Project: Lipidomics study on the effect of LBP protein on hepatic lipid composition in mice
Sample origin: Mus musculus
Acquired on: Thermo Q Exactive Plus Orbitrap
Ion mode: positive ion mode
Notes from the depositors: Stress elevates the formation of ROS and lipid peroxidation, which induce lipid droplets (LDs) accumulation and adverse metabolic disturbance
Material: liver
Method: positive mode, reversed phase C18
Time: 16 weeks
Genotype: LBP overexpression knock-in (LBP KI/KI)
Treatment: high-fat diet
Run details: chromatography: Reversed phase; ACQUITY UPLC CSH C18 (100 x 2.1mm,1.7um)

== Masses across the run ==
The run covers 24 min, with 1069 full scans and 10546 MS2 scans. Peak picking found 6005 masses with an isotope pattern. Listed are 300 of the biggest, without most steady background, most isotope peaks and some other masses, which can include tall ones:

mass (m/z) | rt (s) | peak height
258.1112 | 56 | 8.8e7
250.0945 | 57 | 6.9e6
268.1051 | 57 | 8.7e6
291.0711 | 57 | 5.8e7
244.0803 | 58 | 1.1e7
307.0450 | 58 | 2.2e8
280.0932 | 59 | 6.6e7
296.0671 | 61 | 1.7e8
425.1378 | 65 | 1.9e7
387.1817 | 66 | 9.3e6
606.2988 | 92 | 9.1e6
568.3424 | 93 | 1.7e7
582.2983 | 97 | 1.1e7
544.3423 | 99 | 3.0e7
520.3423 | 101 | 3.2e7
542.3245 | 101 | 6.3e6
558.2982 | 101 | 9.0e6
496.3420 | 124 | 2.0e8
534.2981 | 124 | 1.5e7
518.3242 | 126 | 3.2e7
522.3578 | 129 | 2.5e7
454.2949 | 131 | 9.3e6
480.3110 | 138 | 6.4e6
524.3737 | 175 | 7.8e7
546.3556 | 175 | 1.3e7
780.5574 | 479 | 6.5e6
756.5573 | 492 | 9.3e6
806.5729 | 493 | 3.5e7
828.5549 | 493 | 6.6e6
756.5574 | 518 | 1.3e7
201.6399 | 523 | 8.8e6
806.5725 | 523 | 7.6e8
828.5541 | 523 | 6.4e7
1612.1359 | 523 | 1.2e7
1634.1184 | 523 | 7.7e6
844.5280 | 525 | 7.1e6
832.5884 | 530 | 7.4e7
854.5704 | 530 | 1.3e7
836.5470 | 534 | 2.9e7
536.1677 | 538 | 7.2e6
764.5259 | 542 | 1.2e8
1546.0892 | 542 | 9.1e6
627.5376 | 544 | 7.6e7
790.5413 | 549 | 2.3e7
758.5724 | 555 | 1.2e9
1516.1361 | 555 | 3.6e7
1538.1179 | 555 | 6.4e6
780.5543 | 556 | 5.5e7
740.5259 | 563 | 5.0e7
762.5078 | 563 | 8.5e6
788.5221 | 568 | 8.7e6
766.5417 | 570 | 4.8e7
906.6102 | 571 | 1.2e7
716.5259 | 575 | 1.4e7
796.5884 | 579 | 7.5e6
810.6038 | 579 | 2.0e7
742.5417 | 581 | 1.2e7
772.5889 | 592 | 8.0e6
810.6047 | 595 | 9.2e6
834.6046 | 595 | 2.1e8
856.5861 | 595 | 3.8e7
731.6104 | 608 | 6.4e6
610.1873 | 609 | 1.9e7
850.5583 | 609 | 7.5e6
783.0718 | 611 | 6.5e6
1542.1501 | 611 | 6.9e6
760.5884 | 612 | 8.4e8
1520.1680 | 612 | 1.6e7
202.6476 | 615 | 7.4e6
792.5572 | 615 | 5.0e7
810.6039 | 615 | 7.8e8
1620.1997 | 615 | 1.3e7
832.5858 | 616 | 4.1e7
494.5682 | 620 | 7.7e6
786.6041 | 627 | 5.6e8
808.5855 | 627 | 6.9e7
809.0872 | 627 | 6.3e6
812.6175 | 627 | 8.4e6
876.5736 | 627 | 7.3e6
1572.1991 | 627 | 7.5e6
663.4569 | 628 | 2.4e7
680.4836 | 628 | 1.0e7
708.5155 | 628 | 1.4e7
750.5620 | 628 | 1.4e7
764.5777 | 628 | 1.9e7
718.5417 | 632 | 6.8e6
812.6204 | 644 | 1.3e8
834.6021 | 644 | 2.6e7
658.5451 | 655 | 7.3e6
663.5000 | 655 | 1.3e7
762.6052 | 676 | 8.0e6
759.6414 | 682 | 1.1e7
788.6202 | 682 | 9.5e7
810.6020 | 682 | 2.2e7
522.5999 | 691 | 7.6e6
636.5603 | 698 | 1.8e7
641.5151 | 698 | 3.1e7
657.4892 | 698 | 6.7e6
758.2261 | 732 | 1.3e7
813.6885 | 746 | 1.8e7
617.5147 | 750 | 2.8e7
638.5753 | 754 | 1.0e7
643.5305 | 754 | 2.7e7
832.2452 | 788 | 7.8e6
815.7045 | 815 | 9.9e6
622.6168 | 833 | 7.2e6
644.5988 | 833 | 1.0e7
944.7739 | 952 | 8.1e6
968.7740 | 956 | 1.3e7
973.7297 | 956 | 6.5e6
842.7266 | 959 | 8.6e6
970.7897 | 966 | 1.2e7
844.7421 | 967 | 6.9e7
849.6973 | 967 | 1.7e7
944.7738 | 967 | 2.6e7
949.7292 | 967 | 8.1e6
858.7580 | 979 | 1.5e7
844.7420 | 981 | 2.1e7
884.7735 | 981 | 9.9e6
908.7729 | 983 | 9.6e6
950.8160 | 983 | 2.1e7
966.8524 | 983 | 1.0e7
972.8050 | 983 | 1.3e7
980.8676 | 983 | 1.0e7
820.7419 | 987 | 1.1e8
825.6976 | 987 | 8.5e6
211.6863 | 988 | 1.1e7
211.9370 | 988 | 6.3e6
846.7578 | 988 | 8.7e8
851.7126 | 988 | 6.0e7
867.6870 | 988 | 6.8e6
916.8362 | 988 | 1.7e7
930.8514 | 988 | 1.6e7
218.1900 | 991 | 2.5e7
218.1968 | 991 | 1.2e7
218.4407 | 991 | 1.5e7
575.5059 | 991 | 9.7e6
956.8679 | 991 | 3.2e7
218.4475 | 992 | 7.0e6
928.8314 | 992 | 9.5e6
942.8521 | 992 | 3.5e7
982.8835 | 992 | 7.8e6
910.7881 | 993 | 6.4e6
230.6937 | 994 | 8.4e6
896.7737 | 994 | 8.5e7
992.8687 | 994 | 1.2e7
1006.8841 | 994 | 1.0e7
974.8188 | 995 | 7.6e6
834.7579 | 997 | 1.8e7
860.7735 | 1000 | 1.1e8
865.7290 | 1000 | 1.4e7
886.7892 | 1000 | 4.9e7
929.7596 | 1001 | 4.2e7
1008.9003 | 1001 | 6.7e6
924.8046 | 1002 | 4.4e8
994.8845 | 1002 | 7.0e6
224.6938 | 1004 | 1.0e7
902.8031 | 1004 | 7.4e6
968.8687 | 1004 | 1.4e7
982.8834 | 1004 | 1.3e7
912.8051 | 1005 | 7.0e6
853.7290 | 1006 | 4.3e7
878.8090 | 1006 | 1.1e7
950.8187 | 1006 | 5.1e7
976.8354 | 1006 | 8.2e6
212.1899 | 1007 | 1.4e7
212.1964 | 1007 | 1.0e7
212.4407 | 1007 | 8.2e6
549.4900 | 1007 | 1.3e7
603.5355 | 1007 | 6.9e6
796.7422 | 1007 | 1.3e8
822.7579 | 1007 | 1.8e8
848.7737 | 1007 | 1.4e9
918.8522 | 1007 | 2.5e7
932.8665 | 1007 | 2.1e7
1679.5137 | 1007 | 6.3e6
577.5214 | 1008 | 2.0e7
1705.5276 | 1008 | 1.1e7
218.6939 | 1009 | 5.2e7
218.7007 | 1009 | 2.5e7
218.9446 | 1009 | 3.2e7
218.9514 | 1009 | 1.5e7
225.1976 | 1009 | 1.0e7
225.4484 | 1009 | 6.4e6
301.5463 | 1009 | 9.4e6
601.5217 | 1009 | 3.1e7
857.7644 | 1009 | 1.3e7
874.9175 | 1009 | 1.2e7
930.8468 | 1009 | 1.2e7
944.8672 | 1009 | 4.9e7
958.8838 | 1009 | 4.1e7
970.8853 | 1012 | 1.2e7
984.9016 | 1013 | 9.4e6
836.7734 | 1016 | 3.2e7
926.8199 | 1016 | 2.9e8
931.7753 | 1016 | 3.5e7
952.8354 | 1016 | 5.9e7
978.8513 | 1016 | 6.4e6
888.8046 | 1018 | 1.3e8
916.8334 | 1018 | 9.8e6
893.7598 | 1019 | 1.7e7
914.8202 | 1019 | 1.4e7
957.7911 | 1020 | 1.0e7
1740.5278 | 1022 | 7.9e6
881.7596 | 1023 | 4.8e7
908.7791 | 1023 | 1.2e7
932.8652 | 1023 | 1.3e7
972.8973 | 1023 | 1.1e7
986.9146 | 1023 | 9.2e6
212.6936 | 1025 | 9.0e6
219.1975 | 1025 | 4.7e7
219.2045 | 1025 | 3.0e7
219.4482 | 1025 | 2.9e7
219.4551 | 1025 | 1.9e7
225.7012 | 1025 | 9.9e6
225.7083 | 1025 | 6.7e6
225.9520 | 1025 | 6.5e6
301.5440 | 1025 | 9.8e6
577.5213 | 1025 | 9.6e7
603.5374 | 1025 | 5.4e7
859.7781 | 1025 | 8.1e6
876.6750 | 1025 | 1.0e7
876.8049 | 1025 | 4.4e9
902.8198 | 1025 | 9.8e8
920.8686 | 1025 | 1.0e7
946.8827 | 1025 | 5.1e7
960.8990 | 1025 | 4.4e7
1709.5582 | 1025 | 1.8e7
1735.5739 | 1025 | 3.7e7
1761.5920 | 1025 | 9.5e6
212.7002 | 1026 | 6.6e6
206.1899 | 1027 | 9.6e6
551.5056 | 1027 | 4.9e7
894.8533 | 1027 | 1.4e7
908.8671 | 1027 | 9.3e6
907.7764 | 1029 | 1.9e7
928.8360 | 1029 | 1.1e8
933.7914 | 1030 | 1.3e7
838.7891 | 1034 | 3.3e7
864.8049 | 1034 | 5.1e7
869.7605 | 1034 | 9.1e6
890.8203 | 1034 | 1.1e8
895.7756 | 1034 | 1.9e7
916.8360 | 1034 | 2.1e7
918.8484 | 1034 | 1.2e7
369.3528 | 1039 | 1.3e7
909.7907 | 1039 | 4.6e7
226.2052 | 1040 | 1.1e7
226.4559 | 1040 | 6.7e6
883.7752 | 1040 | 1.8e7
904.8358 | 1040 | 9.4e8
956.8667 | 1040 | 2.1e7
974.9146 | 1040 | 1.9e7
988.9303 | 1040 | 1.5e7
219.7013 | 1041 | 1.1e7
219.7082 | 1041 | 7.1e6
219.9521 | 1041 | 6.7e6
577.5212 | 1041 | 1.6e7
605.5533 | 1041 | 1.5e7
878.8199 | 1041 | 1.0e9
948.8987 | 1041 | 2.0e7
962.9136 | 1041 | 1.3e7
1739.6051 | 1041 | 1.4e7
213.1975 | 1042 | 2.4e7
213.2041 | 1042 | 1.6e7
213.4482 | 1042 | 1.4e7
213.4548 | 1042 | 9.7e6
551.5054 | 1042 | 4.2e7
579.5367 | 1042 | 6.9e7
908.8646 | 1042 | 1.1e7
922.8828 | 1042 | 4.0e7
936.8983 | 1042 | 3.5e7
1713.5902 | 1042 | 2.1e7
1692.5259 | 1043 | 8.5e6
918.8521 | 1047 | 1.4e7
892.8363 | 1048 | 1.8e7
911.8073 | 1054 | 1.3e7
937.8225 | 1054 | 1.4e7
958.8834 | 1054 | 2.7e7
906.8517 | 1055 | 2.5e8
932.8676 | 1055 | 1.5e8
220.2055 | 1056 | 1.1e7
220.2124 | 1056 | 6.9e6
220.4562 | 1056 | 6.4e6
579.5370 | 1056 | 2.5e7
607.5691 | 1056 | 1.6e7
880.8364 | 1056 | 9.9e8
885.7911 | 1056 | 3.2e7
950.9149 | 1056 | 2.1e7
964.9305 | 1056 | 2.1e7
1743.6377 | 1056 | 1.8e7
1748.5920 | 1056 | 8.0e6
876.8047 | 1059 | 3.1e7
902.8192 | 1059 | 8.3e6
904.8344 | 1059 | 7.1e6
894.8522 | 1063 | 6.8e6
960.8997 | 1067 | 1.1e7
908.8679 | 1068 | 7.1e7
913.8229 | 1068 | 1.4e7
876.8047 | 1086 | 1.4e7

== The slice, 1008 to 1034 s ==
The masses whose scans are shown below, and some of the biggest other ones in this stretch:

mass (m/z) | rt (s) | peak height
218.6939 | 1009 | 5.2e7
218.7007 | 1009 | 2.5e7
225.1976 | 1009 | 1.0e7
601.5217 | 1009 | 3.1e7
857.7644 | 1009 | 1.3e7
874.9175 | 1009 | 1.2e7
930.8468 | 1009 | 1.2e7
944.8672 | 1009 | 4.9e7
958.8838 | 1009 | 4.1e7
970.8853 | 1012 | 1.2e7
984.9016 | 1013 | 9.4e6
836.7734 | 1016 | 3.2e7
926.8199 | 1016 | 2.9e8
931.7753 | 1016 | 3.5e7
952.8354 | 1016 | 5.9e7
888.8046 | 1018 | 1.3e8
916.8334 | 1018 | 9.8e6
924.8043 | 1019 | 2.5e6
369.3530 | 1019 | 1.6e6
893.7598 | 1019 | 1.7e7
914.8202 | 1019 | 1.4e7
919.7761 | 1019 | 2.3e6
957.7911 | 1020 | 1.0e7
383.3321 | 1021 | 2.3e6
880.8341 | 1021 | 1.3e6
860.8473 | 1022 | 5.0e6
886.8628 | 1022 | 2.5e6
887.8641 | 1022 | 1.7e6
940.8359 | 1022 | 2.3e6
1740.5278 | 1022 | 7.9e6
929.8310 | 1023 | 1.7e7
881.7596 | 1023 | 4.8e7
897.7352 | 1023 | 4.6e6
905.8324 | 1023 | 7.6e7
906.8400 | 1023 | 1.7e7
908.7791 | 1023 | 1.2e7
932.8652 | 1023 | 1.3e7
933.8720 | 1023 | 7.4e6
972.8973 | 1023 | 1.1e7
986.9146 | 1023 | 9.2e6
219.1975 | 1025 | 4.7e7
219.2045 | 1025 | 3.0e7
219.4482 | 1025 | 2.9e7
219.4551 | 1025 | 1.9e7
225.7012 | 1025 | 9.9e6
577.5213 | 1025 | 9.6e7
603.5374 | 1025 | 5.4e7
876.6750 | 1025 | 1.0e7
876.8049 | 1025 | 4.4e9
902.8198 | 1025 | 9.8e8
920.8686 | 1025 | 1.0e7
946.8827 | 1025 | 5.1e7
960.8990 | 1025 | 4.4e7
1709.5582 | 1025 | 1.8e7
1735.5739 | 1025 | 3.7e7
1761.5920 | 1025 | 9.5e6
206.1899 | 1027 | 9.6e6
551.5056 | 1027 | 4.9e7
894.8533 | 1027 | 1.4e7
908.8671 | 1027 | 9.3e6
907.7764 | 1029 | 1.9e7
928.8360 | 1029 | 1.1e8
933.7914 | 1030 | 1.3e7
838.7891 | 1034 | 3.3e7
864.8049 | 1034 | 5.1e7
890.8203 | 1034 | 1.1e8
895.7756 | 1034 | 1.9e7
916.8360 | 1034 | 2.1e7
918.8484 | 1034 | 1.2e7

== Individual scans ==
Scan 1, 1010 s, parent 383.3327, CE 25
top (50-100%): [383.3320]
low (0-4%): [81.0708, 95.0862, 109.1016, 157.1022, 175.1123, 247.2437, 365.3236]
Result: The ion is C27H43O+. Estimated probability 1.00.
Peak formulas, by exact mass:
- m/z 81.0708 C6H9+
- m/z 95.0862 C7H11+
- m/z 109.1016 C8H13+
- m/z 157.1022 C12H13+
- m/z 175.1123 C12H15O+
- m/z 247.2437 C18H31+
- m/z 365.3236 C27H41+ loss of H2O
- m/z 383.3320 C27H43O+ (precursor)

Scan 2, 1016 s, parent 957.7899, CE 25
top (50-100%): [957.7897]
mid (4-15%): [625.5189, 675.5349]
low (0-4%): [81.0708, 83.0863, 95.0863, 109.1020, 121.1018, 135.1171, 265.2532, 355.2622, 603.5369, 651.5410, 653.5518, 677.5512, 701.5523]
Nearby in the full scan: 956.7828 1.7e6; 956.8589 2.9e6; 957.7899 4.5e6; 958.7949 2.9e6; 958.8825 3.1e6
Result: Small ions: 121.1018 C9H13+, 109.1020 C8H13+, 95.0863 C7H11+, 83.0863 C6H11+, 81.0708 C6H9+. No confident formula. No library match.

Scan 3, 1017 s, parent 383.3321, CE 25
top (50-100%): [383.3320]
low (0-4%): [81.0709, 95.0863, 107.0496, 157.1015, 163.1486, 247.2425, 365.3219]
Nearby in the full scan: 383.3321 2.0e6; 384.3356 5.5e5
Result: The ion is C27H43O+. Estimated probability 1.00. Class: Steroids and steroid derivatives.
Peak formulas, by exact mass:
- m/z 81.0709 C6H9+
- m/z 95.0863 C7H11+
- m/z 107.0496 C7H7O+
- m/z 163.1486 C12H19+
- m/z 365.3219 C27H41+ loss of H2O
- m/z 383.3320 C27H43O+ (precursor)

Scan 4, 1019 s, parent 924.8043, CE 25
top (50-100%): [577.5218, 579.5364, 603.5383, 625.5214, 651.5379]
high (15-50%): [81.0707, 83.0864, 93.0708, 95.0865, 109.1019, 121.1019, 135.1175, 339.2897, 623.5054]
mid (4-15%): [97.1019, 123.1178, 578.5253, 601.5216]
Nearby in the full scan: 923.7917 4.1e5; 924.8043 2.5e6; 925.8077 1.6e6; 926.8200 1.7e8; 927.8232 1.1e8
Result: triacylglycerol; TG 56:6; C59H102O6; [M+NH4]+. Only the total of carbons and double bonds is known.
Peak formulas, by exact mass:
- m/z 81.0707 C6H9+
- m/z 83.0864 C6H11+
- m/z 93.0708 C7H9+
- m/z 95.0865 C7H11+
- m/z 97.1019 C7H13+
- m/z 109.1019 C8H13+
- m/z 121.1019 C9H13+
- m/z 123.1178 C9H15+
- m/z 135.1175 C10H15+
- m/z 577.5218 C37H69O4+
- m/z 601.5216 C39H69O4+
- m/z 603.5383 C39H71O4+
- m/z 651.5379 C43H71O4+

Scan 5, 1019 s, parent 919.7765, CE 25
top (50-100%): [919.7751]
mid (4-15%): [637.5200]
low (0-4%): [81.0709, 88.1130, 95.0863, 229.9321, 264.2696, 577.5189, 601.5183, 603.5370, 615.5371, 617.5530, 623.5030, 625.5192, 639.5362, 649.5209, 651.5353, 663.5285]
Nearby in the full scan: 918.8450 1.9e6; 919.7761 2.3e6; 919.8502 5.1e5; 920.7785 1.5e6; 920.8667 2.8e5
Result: Ion formula probably C58H104NaO6+.
Peak formulas, by exact mass:
- m/z 81.0709 C6H9+
- m/z 95.0863 C7H11+
- m/z 603.5370 C37H72NaO4+
- m/z 615.5371 C38H72NaO4+
- m/z 637.5200 C40H70NaO4+
- m/z 639.5362 C40H72NaO4+
- m/z 649.5209 C41H70NaO4+
- m/z 651.5353 C41H72NaO4+
- m/z 919.7751 C58H104NaO6+ (precursor)

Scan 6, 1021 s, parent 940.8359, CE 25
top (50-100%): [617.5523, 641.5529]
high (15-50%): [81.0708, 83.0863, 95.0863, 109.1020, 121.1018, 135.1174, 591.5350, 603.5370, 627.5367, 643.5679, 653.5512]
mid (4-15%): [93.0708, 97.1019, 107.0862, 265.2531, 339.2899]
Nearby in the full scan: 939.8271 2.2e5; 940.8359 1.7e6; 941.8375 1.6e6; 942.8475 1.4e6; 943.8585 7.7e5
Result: Lipid: TG 57:5 (C60H106O6, [M+NH4]+). Sum composition; the individual chains are not resolved.
Peak formulas, by exact mass:
- m/z 81.0708 C6H9+
- m/z 83.0863 C6H11+
- m/z 93.0708 C7H9+
- m/z 95.0863 C7H11+
- m/z 97.1019 C7H13+
- m/z 107.0862 C8H11+
- m/z 109.1020 C8H13+
- m/z 121.1018 C9H13+
- m/z 135.1174 C10H15+

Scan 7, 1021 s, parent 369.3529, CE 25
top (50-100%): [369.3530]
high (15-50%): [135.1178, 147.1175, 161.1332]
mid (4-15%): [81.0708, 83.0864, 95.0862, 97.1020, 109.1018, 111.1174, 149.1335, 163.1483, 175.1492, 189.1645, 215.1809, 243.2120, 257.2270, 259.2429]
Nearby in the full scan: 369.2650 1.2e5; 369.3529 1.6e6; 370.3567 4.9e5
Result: The ion is C27H45+. Estimated probability 1.00.
Peak formulas, by exact mass:
- m/z 81.0708 C6H9+
- m/z 83.0864 C6H11+
- m/z 95.0862 C7H11+
- m/z 97.1020 C7H13+
- m/z 109.1018 C8H13+
- m/z 111.1174 C8H15+
- m/z 135.1178 C10H15+
- m/z 147.1175 C11H15+
- m/z 149.1335 C11H17+
- m/z 161.1332 C12H17+
- m/z 175.1492 C13H19+
- m/z 189.1645 C14H21+
- m/z 215.1809 C16H23+
- m/z 243.2120 C18H27+
- m/z 369.3530 C27H45+ (precursor)

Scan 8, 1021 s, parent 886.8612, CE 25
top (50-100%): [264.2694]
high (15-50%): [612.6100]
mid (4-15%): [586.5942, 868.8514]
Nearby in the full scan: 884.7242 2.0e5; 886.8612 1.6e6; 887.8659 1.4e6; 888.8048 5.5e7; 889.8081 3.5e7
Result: Ion formula probably C58H112NO4+.

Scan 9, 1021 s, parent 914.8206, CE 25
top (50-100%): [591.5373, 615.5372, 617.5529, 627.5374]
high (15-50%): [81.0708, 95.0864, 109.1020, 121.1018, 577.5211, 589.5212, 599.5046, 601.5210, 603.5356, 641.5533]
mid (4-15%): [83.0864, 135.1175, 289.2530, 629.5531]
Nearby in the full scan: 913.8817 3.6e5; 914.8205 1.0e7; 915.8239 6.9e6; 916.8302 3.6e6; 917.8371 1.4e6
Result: [M+NH4]+ of TG 55:4, C58H104O6 (rule-based lipid annotation). Sum composition; the individual chains are not resolved.
Peak formulas, by exact mass:
- m/z 81.0708 C6H9+
- m/z 83.0864 C6H11+
- m/z 95.0864 C7H11+
- m/z 109.1020 C8H13+
- m/z 121.1018 C9H13+
- m/z 135.1175 C10H15+
- m/z 591.5373 C38H71O4+
- m/z 627.5374 C41H71O4+
- m/z 629.5531 C41H73O4+
- m/z 641.5533 C42H73O4+

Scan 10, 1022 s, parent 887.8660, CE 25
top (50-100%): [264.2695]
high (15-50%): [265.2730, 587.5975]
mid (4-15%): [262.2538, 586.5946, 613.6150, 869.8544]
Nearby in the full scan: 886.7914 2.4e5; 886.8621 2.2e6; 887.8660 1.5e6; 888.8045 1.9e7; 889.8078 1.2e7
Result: Ion formula probably C58H112NO4+. What was isolated is the M+1 isotope of that ion.

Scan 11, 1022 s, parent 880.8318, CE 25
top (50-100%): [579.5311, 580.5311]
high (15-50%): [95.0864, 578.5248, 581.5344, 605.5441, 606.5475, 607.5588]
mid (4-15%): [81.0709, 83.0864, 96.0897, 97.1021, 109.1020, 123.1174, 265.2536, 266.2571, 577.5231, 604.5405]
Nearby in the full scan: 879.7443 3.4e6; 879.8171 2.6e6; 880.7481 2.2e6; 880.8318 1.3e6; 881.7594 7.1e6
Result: Ion formula probably C55H108NO6+. What was isolated is the M+2 isotope of that ion. The spectrum may be mixed.

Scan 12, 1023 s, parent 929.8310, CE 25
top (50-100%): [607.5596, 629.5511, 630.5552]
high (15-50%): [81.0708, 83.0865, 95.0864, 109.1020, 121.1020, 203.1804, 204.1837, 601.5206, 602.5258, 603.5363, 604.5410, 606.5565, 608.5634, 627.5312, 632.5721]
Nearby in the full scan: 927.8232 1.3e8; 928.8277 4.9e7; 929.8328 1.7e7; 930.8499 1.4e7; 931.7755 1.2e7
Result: The ion is C58H109N2O6+. This ion alone may not settle the call. Estimated probability 0.96.
Peak formulas, by exact mass:
- m/z 81.0708 C6H9+
- m/z 83.0865 C6H11+
- m/z 95.0864 C7H11+
- m/z 109.1020 C8H13+
- m/z 121.1020 C9H13+
- m/z 203.1804 C15H23+
- m/z 601.5206 C34H69N2O6+
- m/z 603.5363 C34H71N2O6+
- m/z 629.5511 C36H73N2O6+

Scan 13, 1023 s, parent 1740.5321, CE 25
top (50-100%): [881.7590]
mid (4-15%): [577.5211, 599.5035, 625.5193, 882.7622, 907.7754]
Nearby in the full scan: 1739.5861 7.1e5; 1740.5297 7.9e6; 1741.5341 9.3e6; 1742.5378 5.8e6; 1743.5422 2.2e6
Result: The ion is C110H204NaO12+. This ion alone may not settle the call. Some main peaks are unassigned, so the spectrum may be mixed.

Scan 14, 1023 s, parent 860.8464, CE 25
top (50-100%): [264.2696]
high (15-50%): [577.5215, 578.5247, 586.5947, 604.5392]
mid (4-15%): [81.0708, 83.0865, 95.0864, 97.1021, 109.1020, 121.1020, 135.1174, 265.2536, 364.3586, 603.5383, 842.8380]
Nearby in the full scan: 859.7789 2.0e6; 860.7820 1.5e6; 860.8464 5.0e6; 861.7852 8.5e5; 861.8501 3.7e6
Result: C56H110NO4+; most likely C56H109NO4 as [M+H]+. No structure assigned.

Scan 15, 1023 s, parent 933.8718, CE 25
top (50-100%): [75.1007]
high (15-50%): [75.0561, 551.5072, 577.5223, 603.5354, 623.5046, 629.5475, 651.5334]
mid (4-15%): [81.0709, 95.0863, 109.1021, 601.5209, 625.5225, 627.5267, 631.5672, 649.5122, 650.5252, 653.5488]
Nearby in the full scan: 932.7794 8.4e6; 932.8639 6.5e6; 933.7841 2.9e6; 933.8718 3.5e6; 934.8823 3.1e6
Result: The ion is C59H114NO6+. What was isolated is the M+1 isotope of that ion.

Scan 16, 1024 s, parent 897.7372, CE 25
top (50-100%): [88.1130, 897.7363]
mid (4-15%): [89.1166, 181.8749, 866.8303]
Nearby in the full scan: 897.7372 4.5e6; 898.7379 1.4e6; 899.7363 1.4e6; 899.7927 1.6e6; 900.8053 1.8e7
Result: The ion is C55H102KO6+. This ion alone may not settle the call.

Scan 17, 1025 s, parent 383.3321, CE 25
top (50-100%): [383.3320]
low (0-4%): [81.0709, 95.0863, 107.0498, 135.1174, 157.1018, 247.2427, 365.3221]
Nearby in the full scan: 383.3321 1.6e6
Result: The ion is C27H43O+. Estimated probability 1.00. Class: Steroids and steroid derivatives.
Peak formulas, by exact mass:
- m/z 81.0709 C6H9+
- m/z 95.0863 C7H11+
- m/z 107.0498 C7H7O+
- m/z 135.1174 C10H15+
- m/z 157.1018 C12H13+
- m/z 365.3221 C27H41+ loss of H2O
- m/z 383.3320 C27H43O+ (precursor)

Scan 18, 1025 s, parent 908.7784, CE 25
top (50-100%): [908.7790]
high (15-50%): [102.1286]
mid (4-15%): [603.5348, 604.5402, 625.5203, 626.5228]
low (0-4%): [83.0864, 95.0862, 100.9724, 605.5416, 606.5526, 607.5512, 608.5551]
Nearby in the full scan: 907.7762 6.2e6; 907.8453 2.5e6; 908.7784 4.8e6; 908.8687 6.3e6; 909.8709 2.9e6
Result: The ion is C57H104NaO6+. What was isolated is the M+1 isotope of that ion. The spectrum may be mixed.

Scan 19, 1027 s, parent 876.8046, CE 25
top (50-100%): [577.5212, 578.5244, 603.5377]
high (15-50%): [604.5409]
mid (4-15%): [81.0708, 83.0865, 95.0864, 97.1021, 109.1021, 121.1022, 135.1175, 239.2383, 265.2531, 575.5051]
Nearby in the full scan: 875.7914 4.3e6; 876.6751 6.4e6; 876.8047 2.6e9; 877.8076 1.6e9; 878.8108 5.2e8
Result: Comes out with scan 16, and together they fit one molecule, C55H102O6, as [M+K]+ there and [M+NH4]+ here. [M+NH4]+ of TG 52:2, C55H102O6 (rule-based lipid annotation).
Peak formulas, by exact mass:
- m/z 81.0708 C6H9+
- m/z 83.0865 C6H11+
- m/z 95.0864 C7H11+
- m/z 97.1021 C7H13+
- m/z 109.1021 C8H13+
- m/z 121.1022 C9H13+
- m/z 135.1175 C10H15+
- m/z 239.2383 C16H31O+
- m/z 603.5377 C39H71O4+

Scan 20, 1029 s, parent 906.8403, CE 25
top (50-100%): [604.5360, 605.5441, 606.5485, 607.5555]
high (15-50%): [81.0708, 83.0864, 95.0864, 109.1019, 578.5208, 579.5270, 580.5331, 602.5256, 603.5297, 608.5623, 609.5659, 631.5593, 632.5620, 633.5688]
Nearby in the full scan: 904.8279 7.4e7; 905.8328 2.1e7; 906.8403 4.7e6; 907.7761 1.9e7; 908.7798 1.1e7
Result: Ion formula probably C57H110NO6+. What was isolated is the M+2 isotope of that ion. Estimated probability 0.77.

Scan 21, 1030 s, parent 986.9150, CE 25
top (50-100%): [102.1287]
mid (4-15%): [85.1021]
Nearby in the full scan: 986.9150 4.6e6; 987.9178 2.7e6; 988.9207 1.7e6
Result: Ion formula probably C63H120NO6+. Estimated probability 0.83. Class: Glycerolipids.
Peak formulas, by exact mass:
- m/z 85.1021 C6H13+

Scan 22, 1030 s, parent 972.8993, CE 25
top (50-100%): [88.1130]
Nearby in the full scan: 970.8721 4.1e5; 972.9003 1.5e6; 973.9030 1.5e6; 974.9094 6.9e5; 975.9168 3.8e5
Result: Ion formula probably C62H118NO6+. Estimated probability 0.59.

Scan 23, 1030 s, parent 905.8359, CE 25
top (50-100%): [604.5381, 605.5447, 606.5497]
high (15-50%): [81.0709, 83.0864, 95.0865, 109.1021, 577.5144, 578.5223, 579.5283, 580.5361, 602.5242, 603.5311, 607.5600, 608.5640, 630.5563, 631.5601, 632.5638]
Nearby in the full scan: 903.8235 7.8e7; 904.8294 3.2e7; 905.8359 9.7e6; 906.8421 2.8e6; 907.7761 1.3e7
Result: The ion is C57H110NO6+. Estimated probability 0.98. Class: Glycerolipids. What was isolated is the M+1 isotope of that ion.

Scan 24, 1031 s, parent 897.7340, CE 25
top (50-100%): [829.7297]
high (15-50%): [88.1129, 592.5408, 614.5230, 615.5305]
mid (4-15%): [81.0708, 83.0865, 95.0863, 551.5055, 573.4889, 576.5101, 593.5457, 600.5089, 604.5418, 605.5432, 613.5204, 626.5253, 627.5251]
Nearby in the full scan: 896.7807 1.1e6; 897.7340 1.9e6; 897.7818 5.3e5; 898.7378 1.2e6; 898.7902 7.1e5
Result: Appears at about the same time as scan 19, and the two masses fit one molecule, C55H102O6, as [M+NH4]+ there and [M+K]+ here. The ion is then C55H102KO6+.

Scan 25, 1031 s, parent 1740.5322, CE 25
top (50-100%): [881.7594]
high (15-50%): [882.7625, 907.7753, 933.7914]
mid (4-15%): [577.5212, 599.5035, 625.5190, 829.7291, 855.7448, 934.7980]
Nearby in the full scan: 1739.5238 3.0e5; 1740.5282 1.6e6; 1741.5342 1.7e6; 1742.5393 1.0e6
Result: Appears at about the same time as scan 16, and the two masses fit one molecule, C55H102O6, as [M+K]+ there and [2M+Na]+ here. The ion is then C110H204NaO12+.

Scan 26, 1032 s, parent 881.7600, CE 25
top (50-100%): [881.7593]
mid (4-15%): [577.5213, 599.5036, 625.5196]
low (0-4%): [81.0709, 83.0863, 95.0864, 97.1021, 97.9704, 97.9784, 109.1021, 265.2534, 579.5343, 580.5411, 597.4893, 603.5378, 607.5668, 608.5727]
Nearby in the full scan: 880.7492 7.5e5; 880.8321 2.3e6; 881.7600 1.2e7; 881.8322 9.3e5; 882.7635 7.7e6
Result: Appears at about the same time as scan 19, and together they fit one molecule, C55H102O6, as [M+NH4]+ there and [M+Na]+ here. So this ion is probably C55H102NaO6+.
Peak formulas, by exact mass:
- m/z 81.0709 C6H9+
- m/z 83.0863 C6H11+
- m/z 95.0864 C7H11+
- m/z 97.1021 C7H13+
- m/z 109.1021 C8H13+
- m/z 265.2534 C16H34NaO+
- m/z 577.5213 C35H70NaO4+
- m/z 597.4893 C37H66NaO4+
- m/z 599.5036 C37H68NaO4+
- m/z 607.5668 C37H76NaO4+
- m/z 625.5196 C39H70NaO4+
- m/z 881.7593 C55H102NaO6+ (precursor)

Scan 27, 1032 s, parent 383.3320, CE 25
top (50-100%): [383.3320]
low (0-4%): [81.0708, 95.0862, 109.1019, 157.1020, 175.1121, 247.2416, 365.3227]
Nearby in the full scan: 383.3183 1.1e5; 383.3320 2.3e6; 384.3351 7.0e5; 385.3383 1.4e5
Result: The ion is C27H43O+. Estimated probability 1.00. Class: Steroids and steroid derivatives.
Peak formulas, by exact mass:
- m/z 81.0708 C6H9+
- m/z 95.0862 C7H11+
- m/z 109.1019 C8H13+
- m/z 157.1020 C12H13+
- m/z 365.3227 C27H41+ loss of H2O
- m/z 383.3320 C27H43O+ (precursor)

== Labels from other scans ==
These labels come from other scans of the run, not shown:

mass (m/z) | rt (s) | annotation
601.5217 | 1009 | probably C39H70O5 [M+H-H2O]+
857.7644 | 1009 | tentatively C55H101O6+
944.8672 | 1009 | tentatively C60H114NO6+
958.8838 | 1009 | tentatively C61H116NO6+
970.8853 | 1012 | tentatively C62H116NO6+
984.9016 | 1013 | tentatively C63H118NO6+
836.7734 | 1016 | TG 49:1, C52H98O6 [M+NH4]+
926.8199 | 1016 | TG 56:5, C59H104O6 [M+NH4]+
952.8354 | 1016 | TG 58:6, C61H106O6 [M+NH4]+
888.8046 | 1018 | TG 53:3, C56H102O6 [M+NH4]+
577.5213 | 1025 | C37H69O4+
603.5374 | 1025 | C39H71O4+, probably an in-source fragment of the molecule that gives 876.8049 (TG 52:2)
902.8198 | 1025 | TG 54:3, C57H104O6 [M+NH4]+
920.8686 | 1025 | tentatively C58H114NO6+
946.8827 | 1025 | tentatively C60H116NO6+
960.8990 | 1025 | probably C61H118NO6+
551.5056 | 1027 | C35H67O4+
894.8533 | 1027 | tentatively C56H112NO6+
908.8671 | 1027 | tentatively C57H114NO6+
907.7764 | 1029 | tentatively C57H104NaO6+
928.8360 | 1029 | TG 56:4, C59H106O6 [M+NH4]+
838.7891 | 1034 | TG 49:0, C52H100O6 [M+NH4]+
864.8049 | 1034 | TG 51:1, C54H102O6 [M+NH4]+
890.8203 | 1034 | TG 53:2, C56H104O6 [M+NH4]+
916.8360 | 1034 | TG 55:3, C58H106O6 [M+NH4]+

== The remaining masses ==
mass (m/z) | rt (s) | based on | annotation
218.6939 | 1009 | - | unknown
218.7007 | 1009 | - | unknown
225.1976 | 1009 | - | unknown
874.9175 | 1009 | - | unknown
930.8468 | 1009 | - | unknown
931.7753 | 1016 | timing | probably [M+Na]+ of the molecule that gives 926.8199 (TG 56:5)
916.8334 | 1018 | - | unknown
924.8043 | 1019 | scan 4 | TG 56:6, C59H102O6 [M+NH4]+
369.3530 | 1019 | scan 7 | C27H45+
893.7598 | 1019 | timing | probably [M+Na]+ of the molecule that gives 888.8046 (TG 53:3)
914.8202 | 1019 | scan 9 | TG 55:4, C58H104O6 [M+NH4]+
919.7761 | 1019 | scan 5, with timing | probably [M+Na]+ of the molecule that gives 914.8202 (TG 55:4)
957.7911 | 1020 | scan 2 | unknown
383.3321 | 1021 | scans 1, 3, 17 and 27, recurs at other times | C27H43O+ (perhaps background, or a peak's tail)
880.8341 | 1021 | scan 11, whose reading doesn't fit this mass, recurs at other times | unknown (perhaps background, or a peak's tail)
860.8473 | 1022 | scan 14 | probably C56H109NO4 [M+H]+
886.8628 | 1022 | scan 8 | tentatively C58H112NO4+
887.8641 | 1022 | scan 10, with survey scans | probably an isotope peak of 886.8628
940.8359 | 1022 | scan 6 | TG 57:5, C60H106O6 [M+NH4]+
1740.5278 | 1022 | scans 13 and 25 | probably C110H204NaO12+ (the spectrum may be mixed)
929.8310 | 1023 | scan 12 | probably C58H109N2O6+
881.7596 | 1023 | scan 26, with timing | probably [M+Na]+ of the molecule that gives 876.8049 (TG 52:2)
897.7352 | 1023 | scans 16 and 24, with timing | probably [M+K]+ of the molecule that gives 876.8049 (TG 52:2)
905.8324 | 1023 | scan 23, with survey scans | probably an isotope peak of 902.8198
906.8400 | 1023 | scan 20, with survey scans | probably an isotope peak of 902.8198
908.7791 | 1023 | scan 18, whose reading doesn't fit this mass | unknown
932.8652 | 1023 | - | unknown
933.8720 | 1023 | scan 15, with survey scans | probably an isotope peak of 932.8652
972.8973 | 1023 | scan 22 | tentatively C62H118NO6+
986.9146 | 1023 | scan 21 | tentatively C63H120NO6+
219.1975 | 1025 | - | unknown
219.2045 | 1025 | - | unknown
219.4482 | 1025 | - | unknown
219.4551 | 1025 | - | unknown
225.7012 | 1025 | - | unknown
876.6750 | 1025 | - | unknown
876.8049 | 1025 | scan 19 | TG 52:2, C55H102O6 [M+NH4]+
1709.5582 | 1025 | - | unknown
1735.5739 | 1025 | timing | probably [2M+NH4]+ of the molecule that gives 876.8049 (TG 52:2)
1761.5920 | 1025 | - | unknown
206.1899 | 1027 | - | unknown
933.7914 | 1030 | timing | probably [M+Na]+ of the molecule that gives 928.8360 (TG 56:4)
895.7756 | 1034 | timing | probably [M+Na]+ of the molecule that gives 890.8203 (TG 53:2)
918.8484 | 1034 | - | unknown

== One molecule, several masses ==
- At 1016 s, 2 masses probably come from one molecule, TG 56:5 (C59H104O6): 926.8199 [M+NH4]+ and 931.7753 [M+Na]+.
- At 1018 s, 2 masses probably come from one molecule, TG 53:3 (C56H102O6): 888.8046 [M+NH4]+ and 893.7598 [M+Na]+.
- At 1019 s, 2 masses probably come from one molecule, TG 55:4 (C58H104O6): 914.8202 [M+NH4]+ and 919.7761 [M+Na]+.
- At 1025 s, 5 masses probably come from one molecule, TG 52:2 (C55H102O6): 876.8049 [M+NH4]+, 881.7596 [M+Na]+, 897.7352 [M+K]+, 1735.5739 [2M+NH4]+ and 603.5374 fragment.
- At 1029 s, 2 masses probably come from one molecule, TG 56:4 (C59H106O6): 928.8360 [M+NH4]+ and 933.7914 [M+Na]+.
- At 1034 s, 2 masses probably come from one molecule, TG 53:2 (C56H104O6): 890.8203 [M+NH4]+ and 895.7756 [M+Na]+.